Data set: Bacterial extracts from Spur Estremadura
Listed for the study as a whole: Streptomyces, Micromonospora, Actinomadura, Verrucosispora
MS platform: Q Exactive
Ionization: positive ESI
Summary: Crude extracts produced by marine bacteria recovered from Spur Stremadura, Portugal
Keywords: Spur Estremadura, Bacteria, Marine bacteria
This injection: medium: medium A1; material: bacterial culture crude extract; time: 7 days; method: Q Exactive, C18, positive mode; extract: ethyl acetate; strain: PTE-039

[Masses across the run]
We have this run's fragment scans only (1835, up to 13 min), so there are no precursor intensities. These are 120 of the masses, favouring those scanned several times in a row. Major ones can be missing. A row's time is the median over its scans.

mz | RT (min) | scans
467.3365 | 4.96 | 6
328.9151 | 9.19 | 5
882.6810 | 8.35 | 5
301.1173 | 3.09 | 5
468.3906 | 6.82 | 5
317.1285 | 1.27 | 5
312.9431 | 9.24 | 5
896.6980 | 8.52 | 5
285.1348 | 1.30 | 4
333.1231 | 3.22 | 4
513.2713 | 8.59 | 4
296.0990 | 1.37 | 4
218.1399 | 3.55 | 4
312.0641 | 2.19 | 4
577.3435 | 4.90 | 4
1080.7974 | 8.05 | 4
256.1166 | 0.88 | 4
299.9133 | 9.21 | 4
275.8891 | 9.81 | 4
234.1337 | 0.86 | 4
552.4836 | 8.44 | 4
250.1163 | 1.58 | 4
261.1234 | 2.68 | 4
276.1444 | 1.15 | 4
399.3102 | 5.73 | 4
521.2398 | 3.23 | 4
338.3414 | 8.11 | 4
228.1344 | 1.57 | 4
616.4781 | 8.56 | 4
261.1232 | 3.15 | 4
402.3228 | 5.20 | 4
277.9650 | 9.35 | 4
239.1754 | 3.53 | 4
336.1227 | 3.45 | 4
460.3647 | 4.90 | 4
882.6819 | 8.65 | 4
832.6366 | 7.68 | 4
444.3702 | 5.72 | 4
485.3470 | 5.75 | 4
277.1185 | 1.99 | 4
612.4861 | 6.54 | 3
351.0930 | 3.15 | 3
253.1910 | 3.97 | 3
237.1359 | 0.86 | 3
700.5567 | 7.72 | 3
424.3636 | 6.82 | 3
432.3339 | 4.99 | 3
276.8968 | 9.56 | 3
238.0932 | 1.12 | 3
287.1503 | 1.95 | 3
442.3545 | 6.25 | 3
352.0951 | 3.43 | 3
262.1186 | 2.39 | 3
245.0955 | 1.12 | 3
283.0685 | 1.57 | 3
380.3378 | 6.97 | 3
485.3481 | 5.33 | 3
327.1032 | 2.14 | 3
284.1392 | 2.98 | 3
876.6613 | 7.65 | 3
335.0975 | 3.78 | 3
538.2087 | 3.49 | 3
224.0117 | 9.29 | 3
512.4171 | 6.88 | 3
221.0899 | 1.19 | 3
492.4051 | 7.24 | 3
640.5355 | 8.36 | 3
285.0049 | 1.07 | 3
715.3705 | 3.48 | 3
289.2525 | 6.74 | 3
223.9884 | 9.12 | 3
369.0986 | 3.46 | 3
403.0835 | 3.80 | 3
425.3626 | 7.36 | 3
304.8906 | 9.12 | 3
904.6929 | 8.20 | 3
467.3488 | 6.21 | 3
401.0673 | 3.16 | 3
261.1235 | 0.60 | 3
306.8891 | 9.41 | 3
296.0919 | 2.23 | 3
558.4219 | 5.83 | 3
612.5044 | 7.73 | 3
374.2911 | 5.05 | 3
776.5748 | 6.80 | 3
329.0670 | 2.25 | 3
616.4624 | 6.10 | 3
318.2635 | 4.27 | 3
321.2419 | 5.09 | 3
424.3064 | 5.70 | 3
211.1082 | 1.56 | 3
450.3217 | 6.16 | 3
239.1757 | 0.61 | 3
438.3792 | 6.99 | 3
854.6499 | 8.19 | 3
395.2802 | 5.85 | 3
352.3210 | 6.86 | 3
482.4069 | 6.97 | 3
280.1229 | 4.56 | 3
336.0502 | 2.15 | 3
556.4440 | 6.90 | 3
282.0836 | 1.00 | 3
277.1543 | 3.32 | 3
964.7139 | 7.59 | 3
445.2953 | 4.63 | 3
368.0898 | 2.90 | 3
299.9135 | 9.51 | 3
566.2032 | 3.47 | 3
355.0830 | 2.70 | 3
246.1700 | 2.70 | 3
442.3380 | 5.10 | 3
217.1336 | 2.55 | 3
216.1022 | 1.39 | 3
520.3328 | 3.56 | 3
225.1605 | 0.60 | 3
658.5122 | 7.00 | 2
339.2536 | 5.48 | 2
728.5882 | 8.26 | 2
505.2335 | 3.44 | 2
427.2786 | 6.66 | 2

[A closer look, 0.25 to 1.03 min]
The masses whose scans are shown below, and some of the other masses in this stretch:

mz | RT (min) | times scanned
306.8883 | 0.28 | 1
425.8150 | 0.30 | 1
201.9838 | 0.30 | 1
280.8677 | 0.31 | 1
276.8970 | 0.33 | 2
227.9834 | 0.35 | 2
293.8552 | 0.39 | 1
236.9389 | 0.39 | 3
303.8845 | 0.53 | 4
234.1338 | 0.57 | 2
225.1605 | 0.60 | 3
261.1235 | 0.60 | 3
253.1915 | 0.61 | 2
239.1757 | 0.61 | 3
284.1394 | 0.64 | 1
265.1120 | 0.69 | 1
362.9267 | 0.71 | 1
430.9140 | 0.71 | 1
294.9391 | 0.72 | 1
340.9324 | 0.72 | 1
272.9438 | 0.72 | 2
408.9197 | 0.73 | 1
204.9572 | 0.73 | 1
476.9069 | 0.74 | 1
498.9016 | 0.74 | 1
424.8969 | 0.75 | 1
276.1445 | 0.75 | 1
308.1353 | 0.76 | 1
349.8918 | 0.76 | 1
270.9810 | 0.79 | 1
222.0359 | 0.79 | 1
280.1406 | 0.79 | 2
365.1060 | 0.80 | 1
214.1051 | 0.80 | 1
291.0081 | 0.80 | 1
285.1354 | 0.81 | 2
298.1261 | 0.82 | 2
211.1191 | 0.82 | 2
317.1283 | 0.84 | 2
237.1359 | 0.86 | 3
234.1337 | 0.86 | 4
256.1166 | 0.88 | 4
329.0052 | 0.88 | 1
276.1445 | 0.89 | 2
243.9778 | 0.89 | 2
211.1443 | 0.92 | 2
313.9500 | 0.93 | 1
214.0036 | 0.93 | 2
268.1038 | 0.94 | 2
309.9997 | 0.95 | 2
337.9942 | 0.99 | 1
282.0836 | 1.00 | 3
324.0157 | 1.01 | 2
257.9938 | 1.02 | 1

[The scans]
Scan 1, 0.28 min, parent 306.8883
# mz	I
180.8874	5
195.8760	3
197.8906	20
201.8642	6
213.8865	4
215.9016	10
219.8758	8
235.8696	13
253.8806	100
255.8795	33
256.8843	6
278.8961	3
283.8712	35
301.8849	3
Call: Reads as inorganic or metal-containing ion. Estimated probability 0.80.

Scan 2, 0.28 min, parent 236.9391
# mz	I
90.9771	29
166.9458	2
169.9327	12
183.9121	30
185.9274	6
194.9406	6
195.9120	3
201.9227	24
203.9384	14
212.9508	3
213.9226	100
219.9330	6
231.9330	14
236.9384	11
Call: Reads as inorganic or metal-containing ion. Estimated probability 0.80.

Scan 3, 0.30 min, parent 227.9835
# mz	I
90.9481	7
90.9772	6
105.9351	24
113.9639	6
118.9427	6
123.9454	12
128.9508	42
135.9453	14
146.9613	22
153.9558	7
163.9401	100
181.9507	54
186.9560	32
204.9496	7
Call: Reads as inorganic or metal-containing ion. Estimated probability 0.80.

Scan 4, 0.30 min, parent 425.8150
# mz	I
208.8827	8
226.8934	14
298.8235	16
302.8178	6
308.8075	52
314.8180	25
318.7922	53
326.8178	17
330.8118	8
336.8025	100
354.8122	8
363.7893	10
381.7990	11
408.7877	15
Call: Reads as inorganic or metal-containing ion. Estimated probability 0.80.

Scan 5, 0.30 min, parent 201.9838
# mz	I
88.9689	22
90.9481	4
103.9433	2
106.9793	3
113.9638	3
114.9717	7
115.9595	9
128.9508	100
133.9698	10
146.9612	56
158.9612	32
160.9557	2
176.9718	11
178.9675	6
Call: Reads as inorganic or metal-containing ion. Estimated probability 0.80.

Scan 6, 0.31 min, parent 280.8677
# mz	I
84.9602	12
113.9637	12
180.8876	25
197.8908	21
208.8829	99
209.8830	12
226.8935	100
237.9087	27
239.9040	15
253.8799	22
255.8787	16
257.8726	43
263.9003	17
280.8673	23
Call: Reads as inorganic or metal-containing ion. Estimated probability 0.80.

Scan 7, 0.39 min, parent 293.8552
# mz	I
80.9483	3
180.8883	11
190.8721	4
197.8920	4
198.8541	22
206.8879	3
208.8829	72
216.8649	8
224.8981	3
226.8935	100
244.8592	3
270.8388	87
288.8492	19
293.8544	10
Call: Reads as inorganic or metal-containing ion. Estimated probability 0.80.

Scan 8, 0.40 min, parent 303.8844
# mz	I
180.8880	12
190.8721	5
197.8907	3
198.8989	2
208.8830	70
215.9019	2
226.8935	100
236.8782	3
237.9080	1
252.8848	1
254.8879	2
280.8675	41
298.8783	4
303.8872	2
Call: Reads as inorganic or metal-containing ion. Estimated probability 0.80.

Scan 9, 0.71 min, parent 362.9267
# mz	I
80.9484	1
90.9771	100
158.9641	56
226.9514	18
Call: Reads as salt cluster ion. Estimated probability 0.80.

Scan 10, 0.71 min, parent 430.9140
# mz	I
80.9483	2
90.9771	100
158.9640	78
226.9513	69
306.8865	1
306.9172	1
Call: Reads as salt cluster ion. Estimated probability 0.84.

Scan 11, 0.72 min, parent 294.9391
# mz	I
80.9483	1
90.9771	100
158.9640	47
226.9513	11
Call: Reads as salt cluster ion. Estimated probability 0.80.

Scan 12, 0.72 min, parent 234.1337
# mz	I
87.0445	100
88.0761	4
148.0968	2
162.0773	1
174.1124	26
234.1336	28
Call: [M+H]+ of C10H19NO5; best candidate, uncertain: 2-[2-acetyloxyethyl(2-hydroxyethyl)amino]ethyl acetate, CC(=O)OCCN(CCO)CCOC(C)=O. Estimated probability 0.64. Likely class: Carboxylic acids and derivatives.
Ranked candidates for C10H19NO5 [M+H]+: 2-[2-acetyloxyethyl(2-hydroxyethyl)amino]ethyl acetate, CC(=O)OCCN(CCO)CCOC(C)=O: 0.64; other: 0.36
Fragment ions: 87.0445 = C4H7O2+; 174.1124 = C8H16NO3+ (loss of C2H4O2); 234.1336 = precursor

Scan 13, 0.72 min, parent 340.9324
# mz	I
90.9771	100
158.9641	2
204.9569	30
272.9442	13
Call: Reads as inorganic or metal-containing ion. Estimated probability 0.80.

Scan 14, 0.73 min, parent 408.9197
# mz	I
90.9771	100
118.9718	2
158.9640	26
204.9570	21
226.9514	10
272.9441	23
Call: Reads as inorganic or metal-containing ion. Estimated probability 0.80.

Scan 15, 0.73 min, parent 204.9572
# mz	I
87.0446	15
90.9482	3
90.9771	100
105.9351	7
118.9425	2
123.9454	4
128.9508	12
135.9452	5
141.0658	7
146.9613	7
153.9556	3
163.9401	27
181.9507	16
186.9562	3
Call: Reads as inorganic or metal-containing ion. Estimated probability 0.80.

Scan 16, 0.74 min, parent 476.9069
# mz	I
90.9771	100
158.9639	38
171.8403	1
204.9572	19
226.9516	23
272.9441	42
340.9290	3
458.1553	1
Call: Reads as inorganic or metal-containing ion. Estimated probability 0.80.

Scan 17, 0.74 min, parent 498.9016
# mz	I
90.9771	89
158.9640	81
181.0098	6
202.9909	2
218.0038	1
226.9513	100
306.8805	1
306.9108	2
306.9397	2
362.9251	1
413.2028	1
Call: Reads as salt cluster ion. Estimated probability 0.96.

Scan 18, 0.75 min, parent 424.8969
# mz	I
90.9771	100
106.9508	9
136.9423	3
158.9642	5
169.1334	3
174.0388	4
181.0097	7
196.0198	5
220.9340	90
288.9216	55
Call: Reads as inorganic or metal-containing ion. Estimated probability 0.80.

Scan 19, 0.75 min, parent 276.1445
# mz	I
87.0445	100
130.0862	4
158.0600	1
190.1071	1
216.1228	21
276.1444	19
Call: Likely 2-[bis(2-acetyloxyethyl)amino]ethyl acetate, CC(=O)OCCN(CCOC(C)=O)CCOC(C)=O (C12H21NO6, [M+H]+). Estimated probability 0.76. Likely class: Carboxylic acids and derivatives.
Ranked candidates for C12H21NO6 [M+H]+: 2-[bis(2-acetyloxyethyl)amino]ethyl acetate, CC(=O)OCCN(CCOC(C)=O)CCOC(C)=O: 0.76; other: 0.24
Fragment ions: 87.0445 = C4H7O2+; 216.1228 = C10H18NO4+ (loss of C2H4O2); 276.1444 = precursor

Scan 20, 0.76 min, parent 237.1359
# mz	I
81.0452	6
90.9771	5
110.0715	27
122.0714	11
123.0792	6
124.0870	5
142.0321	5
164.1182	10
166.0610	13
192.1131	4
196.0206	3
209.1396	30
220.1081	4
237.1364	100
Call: By mass alone: 164.1182 C9H14N3+, 124.0870 C6H10N3+, 122.0714 C6H8N3+, 110.0715 C5H8N3+, 81.0452 C4H5N2+. Possible markers: 110.0715 (histidine immonium).

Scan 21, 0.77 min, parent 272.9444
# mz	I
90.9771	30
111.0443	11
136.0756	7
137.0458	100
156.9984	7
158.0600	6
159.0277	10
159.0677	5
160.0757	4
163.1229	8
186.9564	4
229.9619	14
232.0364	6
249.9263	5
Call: Reads as inorganic or metal-containing ion. A better scan would help confirm this. Estimated probability 0.78.

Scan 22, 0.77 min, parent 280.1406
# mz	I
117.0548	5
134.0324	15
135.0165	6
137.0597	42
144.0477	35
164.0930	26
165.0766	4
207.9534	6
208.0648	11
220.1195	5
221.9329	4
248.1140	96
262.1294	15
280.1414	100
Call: Neutral losses: H2O to 262.1294, CH4O to 248.1140. By mass alone: 164.0930 C7H10N5+, 117.0548 C5H9O3+.

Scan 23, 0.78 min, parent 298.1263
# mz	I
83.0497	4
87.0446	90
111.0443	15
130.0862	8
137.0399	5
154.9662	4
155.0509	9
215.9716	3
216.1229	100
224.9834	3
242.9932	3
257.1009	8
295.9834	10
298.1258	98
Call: Comes out with scan 19, and together they fit one molecule, C12H21NO6, as [M+H]+ there and [M+Na]+ here. That would make the ion C12H21NNaO6+.
Ranked candidates for C12H21NO6 [M+Na]+: 2-[bis(2-acetyloxyethyl)amino]ethyl acetate, CC(=O)OCCN(CCOC(C)=O)CCOC(C)=O: 0.49; other: 0.51
Fragment ions: 83.0497 = C5H7O+; 87.0446 = C4H7O2+; 111.0443 = C6H7O2+; 130.0862 = C6H12NO2+; 216.1229 = C10H18NO4+ (loss of C2H3NaO2); 257.1009 = C12H17O6+; 298.1258 = precursor

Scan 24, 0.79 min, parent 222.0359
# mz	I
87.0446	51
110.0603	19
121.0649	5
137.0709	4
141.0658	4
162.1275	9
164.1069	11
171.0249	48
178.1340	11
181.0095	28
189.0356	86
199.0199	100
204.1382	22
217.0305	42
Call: By mass alone: 110.0603 C6H8NO+, 87.0446 C4H7O2+.

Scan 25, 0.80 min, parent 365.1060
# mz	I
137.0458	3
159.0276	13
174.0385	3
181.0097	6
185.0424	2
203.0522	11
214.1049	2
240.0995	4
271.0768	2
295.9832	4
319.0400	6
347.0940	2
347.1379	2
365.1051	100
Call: Ion formula probably C12H22NaO11+. A better scan would help confirm this.

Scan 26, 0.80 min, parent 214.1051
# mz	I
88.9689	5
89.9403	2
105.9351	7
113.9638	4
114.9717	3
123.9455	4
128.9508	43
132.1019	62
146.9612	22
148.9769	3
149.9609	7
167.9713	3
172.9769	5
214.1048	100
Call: Ion formula probably C8H17NNaO4+.

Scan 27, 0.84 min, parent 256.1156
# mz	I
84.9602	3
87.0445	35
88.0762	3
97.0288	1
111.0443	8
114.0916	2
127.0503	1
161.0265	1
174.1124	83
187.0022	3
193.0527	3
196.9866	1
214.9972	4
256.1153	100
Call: Elutes with scan 12, and the two masses fit one molecule, C10H19NO5, as [M+H]+ there and [M+Na]+ here. [M+Na]+ of C10H19NO5; best candidate, uncertain: 2-[2-acetyloxyethyl(2-hydroxyethyl)amino]ethyl acetate, CC(=O)OCCN(CCO)CCOC(C)=O. Estimated probability 0.59. Likely class: Carboxylic acids and derivatives. This ion alone may not settle the call.
Fragment ions: 87.0445 = C4H7O2+; 111.0443 = C6H7O2+; 174.1124 = C8H16NO3+ (loss of C2H3NaO2); 256.1153 = precursor

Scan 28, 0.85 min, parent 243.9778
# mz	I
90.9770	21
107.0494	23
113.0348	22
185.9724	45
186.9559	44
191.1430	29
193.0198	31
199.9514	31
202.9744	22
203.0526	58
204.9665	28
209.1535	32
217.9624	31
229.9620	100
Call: Reads as inorganic or metal-containing ion. A better scan would help confirm this. Estimated probability 0.78.

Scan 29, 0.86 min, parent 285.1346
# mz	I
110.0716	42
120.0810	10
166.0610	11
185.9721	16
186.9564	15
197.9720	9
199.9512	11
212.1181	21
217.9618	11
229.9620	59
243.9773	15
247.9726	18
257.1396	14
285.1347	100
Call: Ion formula C15H17N4O2+; adduct and structure open. A better scan would help confirm this.

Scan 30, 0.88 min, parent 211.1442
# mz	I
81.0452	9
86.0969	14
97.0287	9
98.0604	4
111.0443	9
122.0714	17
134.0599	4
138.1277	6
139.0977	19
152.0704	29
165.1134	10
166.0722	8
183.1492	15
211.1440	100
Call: Ion C11H19N2O2+, likely [M+H]+ of C11H18N2O2; structure open. Estimated probability 0.95. Likely class: Carboxylic acids and derivatives.
Ranked candidates for C11H18N2O2 [M+H]+: Cyclo(proline-leucine), CC(C)CC1NC(=O)C2CCCN2C1=O: 0.35; other: 0.65
Fragment ions: 81.0452 = C4H5N2+; 86.0969 = C5H12N+; 97.0287 = C5H5O2+; 98.0604 = C5H8NO+; 111.0443 = C6H7O2+; 134.0599 = C8H8NO+; 138.1277 = C9H16N+ (loss of C2H3NO2); 152.0704 = C8H10NO2+ (loss of C3H9N); 183.1492 = C10H19N2O+ (loss of CO); 211.1440 = precursor

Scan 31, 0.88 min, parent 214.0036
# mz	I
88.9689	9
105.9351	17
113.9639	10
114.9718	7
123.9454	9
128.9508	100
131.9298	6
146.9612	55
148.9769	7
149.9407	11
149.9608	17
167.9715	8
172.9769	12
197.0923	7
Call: Reads as inorganic or metal-containing ion. Estimated probability 0.80.

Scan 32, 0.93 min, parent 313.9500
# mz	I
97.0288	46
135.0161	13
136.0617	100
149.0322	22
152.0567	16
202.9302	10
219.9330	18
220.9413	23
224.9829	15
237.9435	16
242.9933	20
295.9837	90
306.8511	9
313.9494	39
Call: Reads as iron adduct ion (FeC8H7N4O4Cl+). Estimated probability 0.60.

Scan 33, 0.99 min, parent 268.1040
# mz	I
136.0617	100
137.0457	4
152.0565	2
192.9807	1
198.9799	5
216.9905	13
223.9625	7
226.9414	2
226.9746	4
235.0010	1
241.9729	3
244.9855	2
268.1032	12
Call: Tentatively Adenosine, Nc1ncnc2c1ncn2C1OC(CO)C(O)C1O or a related isomer (C10H13N5O4, [M+H]+). Estimated probability 0.55. Likely class: Purine nucleosides. A better scan would help confirm this.
Ranked candidates for C10H13N5O4 [M+H]+: Adenosine, Nc1ncnc2c1ncn2C1OC(CO)C(O)C1O: 0.24; 2-(hydroxymethyl)-5-(2-imino-1H-purin-9-yl)oxolane-3,4-diol, N=c1nc2c(c[nH]1)ncn2C1OC(CO)C(O)C1O: 0.03; 2-(6-aminopurin-9-yl)oxane-3,4,5-triol, Nc1ncnc2c1ncn2C1OCC(O)C(O)C1O: 0.03; other: 0.70
Fragment ions: 136.0617 = C5H6N5+; 268.1032 = precursor

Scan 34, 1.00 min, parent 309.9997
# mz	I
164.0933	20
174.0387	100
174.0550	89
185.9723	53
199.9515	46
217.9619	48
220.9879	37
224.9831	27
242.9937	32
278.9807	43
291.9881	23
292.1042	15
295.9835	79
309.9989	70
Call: Reads as inorganic or metal-containing ion. Estimated probability 0.80.

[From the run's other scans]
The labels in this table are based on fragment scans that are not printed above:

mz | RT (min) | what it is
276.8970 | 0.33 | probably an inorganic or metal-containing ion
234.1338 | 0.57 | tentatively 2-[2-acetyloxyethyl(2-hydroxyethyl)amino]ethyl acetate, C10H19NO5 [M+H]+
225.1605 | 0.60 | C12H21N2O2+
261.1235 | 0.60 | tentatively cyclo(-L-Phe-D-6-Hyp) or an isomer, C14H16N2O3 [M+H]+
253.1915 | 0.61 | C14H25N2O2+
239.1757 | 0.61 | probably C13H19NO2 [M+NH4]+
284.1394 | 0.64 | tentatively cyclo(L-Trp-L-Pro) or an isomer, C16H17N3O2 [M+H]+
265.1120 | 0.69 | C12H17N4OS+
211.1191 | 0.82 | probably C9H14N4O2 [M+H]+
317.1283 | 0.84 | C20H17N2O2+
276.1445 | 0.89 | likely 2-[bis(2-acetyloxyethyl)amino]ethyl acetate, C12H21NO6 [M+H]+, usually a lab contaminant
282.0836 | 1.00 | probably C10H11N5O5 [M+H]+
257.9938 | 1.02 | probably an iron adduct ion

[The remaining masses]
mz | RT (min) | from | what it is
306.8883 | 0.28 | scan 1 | probably an inorganic or metal-containing ion
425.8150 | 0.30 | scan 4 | probably an inorganic or metal-containing ion
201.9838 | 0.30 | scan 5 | probably an inorganic or metal-containing ion
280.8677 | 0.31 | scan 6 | probably an inorganic or metal-containing ion
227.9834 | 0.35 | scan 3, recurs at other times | probably an inorganic or metal-containing ion (perhaps background, or a peak's tail)
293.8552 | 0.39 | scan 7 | probably an inorganic or metal-containing ion
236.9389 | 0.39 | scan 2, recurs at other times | probably an inorganic or metal-containing ion (perhaps background, or a peak's tail)
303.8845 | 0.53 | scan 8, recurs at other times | probably an inorganic or metal-containing ion (perhaps background, or a peak's tail)
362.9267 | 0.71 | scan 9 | probably a salt cluster ion
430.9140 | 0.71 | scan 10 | probably a salt cluster ion
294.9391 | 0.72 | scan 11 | probably a salt cluster ion
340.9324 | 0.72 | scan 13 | probably an inorganic or metal-containing ion
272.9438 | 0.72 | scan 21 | probably an inorganic or metal-containing ion
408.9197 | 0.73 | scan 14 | probably an inorganic or metal-containing ion
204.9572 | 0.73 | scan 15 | probably an inorganic or metal-containing ion
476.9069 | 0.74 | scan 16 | probably an inorganic or metal-containing ion
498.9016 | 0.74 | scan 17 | probably a salt cluster ion
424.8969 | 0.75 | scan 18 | probably an inorganic or metal-containing ion
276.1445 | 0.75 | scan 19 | likely 2-[bis(2-acetyloxyethyl)amino]ethyl acetate, C12H21NO6 [M+H]+, usually a lab contaminant
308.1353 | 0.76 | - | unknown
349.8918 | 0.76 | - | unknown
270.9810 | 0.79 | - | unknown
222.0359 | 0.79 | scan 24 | unknown
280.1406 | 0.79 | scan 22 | unknown
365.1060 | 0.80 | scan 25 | tentatively C12H22NaO11+
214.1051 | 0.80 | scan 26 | tentatively C8H17NNaO4+
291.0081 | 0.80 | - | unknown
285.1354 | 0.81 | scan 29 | probably C15H17N4O2+
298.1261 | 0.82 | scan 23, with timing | probably [M+Na]+ of the molecule that gives 276.1445 (likely 2-[bis(2-acetyloxyethyl)amino]ethyl acetate), usually a lab contaminant
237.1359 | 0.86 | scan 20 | unknown
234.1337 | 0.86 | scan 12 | tentatively 2-[2-acetyloxyethyl(2-hydroxyethyl)amino]ethyl acetate, C10H19NO5 [M+H]+
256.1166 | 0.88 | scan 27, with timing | probably [M+Na]+ of the molecule that gives 234.1337 (C10H19NO5)
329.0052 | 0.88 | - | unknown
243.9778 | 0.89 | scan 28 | probably an inorganic or metal-containing ion
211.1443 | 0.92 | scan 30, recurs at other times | probably C11H18N2O2 [M+H]+ (perhaps background, or a peak's tail)
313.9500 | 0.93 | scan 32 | probably an iron adduct ion
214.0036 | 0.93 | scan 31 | probably an inorganic or metal-containing ion
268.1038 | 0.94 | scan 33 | tentatively Adenosine or an isomer, C10H13N5O4 [M+H]+
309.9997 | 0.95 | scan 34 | probably an inorganic or metal-containing ion
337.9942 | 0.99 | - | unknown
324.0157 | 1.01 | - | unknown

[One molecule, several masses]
- At 0.75 min, 2 masses probably come from one molecule, likely 2-[bis(2-acetyloxyethyl)amino]ethyl acetate (C12H21NO6), usually a lab contaminant: 276.1445 [M+H]+ and 298.1261 [M+Na]+.
- At 0.86 min, 2 masses probably come from one molecule, tentatively 2-[2-acetyloxyethyl(2-hydroxyethyl)amino]ethyl acetate (C10H19NO5): 234.1337 [M+H]+ and 256.1166 [M+Na]+.